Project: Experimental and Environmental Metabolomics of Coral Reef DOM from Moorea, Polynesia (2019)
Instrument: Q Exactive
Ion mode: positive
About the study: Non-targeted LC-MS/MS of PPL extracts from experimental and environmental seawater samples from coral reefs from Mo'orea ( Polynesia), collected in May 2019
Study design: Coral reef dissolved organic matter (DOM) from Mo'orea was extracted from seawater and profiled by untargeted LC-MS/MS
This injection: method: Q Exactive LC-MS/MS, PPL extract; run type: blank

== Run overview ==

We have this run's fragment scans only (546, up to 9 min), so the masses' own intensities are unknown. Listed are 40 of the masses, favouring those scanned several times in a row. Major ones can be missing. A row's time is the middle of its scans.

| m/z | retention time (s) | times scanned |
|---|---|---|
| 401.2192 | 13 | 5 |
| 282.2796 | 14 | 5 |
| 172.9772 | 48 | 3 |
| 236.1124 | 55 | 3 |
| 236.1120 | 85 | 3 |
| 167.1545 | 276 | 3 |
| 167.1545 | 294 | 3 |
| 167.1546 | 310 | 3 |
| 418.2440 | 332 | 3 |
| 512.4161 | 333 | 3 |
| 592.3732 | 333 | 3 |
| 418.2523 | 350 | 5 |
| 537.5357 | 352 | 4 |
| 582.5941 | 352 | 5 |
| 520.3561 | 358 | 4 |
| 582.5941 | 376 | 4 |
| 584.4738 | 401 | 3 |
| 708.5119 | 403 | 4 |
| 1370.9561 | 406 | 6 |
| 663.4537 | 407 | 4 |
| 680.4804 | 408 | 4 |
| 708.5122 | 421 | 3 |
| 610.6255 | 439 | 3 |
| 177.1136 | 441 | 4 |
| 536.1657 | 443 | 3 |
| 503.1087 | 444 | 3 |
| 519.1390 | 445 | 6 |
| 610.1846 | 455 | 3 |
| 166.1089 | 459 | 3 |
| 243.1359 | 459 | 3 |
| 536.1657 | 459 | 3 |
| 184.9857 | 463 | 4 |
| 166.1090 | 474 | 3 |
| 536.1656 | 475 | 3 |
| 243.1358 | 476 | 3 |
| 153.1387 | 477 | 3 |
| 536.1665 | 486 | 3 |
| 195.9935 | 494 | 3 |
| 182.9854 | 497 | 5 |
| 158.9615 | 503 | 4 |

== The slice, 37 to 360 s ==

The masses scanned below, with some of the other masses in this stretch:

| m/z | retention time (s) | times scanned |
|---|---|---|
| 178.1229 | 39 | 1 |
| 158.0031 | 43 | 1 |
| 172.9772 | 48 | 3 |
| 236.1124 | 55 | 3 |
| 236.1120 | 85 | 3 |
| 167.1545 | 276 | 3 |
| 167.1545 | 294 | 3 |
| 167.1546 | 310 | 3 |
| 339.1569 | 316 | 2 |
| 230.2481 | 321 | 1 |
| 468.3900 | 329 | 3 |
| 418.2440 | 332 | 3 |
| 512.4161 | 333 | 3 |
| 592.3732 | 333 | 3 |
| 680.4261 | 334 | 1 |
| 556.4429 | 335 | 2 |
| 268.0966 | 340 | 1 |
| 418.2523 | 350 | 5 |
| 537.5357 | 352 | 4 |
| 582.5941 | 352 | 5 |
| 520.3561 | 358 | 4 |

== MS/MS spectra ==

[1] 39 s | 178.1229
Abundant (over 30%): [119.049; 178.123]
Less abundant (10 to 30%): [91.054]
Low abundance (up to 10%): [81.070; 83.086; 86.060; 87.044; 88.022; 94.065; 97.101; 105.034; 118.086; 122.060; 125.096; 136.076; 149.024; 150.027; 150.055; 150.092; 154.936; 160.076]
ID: Tentatively trimethyl(phenacyl)azanium, C[N+](C)(C)CC(=O)c1ccccc1 (C11H16NO, [M]+).
Ranked candidates for C11H16NO [M]+: trimethyl(phenacyl)azanium, C[N+](C)(C)CC(=O)c1ccccc1 (51%); something else (49%)
Assigned peaks: 178.123 = precursor; 119.049 = C8H7O+ loss of C3H9N; 105.034 = C7H5O+ loss of C4H11N; 91.054 = C7H7+ loss of C4H9NO

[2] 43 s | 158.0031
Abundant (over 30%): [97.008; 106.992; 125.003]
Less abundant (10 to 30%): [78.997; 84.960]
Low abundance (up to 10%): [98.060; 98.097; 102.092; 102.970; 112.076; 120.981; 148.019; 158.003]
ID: Reads as calcium adduct ion (CaC6H4N3+).

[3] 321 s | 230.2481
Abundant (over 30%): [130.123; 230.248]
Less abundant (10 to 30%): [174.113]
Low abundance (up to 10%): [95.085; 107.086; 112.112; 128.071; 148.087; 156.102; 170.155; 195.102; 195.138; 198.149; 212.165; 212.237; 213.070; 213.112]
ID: C14H32NO+; most likely C14H31NO as [M+H]+. No structure assigned.
Assigned peaks: 230.248 = precursor; 212.237 = C14H30N+ loss of H2O; 130.123 = C7H16NO+; 112.112 = C7H14N+

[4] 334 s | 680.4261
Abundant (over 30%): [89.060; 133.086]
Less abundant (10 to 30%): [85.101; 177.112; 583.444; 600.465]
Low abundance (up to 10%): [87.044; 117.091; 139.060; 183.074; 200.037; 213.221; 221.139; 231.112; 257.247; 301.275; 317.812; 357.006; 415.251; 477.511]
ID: Tentative composition C30H66NO13S+.
Ranked candidates for C30H62O13S [M+NH4]+: CCCCCCCCCCCCOCCOCCOCCOCCOCCOCCOCCOCCOCCOS(=O)(=O)O (44%); something else (56%)
Assigned peaks: 583.444 = C30H63O10+ loss of H3NO3S; 301.275 = C18H37O3+; 257.247 = C16H33O2+; 221.139 = C10H21O5+; 177.112 = C8H17O4+; 133.086 = C6H13O3+; 117.091 = C6H13O2+; 89.060 = C4H9O2+; 85.101 = C6H13+

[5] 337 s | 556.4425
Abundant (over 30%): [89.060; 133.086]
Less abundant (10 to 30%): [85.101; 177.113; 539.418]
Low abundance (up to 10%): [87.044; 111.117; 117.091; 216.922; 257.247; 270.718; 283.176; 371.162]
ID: [M+NH4]+ of C28H58O9; a weak lead is Octaethylene glycol monododecyl ether, CCCCCCCCCCCCOCCOCCOCCOCCOCCOCCOCCOCCO or something close to it. Class: Organooxygen compounds.
Assigned peaks: 539.418 = C28H59O9+ loss of NH3; 257.247 = C16H33O2+; 177.113 = C8H17O4+; 133.086 = C6H13O3+; 117.091 = C6H13O2+; 111.117 = C8H15+; 89.060 = C4H9O2+; 87.044 = C4H7O2+; 85.101 = C6H13+

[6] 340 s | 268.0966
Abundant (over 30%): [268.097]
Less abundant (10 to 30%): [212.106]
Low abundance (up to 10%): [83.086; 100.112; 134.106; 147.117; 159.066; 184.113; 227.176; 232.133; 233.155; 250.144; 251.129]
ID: Tentative composition C16H14NO3+.

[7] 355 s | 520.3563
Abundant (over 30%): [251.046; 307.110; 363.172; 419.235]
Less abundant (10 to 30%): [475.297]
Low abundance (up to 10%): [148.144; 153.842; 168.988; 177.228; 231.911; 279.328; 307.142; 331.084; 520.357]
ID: Tentatively bis(2,4-ditert-butylphenyl) ethyl phosphate, CCOP(=O)(Oc1ccc(C(C)(C)C)cc1C(C)(C)C)Oc1ccc(C(C)(C)C)cc1C(C)(C)C (C30H47O4P, [M+NH4]+).
Ranked candidates for C30H47O4P [M+NH4]+: bis(2,4-ditert-butylphenyl) ethyl phosphate, CCOP(=O)(Oc1ccc(C(C)(C)C)cc1C(C)(C)C)Oc1ccc(C(C)(C)C)cc1C(C)(C)C (64%); something else (36%)
Assigned peaks: 520.357 = precursor; 475.297 = C28H44O4P+ loss of C2H7N; 419.235 = C24H36O4P+; 363.172 = C20H28O4P+; 307.110 = C16H20O4P+; 251.046 = C12H12O4P+

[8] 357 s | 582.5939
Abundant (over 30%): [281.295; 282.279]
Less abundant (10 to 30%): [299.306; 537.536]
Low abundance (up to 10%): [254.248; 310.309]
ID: [M+NH4]+ of C36H72N2O2; a weak lead is N-[2-(hexadecanoylamino)ethyl]octadecanamide, CCCCCCCCCCCCCCCCCC(=O)NCCNC(=O)CCCCCCCCCCCCCCC or something close to it.
Assigned peaks: 537.536 = C34H69N2O2+ loss of C2H7N; 299.306 = C18H39N2O+; 282.279 = C18H36NO+; 281.295 = C18H37N2+

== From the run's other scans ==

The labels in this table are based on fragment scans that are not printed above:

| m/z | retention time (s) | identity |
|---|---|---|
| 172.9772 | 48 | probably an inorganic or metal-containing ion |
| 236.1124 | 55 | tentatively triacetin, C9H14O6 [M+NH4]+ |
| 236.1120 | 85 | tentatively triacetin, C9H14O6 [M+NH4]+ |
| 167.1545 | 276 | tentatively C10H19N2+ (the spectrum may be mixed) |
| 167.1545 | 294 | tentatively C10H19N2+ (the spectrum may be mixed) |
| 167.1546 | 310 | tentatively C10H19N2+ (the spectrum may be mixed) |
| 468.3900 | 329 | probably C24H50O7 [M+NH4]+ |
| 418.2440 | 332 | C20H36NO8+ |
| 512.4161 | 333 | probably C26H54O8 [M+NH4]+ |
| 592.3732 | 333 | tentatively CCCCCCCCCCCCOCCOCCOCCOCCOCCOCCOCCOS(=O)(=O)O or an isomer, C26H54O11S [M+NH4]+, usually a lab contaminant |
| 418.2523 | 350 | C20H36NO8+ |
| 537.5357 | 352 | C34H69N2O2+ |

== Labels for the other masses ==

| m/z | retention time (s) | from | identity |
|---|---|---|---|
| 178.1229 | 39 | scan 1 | tentatively trimethyl(phenacyl)azanium, C11H16NO [M]+ |
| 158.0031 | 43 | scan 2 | probably a calcium adduct ion |
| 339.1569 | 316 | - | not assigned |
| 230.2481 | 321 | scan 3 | probably C14H31NO [M+H]+ |
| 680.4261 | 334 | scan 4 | tentatively C30H66NO13S+, in a PEG-type series, so probably a contaminant |
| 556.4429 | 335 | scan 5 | tentatively Octaethylene glycol monododecyl ether or an isomer, C28H58O9 [M+NH4]+, usually a lab contaminant |
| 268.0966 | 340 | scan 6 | tentatively C16H14NO3+ |
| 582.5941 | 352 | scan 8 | tentatively N-[2-(hexadecanoylamino)ethyl]octadecanamide or an isomer, C36H72N2O2 [M+NH4]+, usually a lab contaminant |
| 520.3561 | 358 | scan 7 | tentatively bis(2,4-ditert-butylphenyl) ethyl phosphate, C30H47O4P [M+NH4]+, usually a lab contaminant |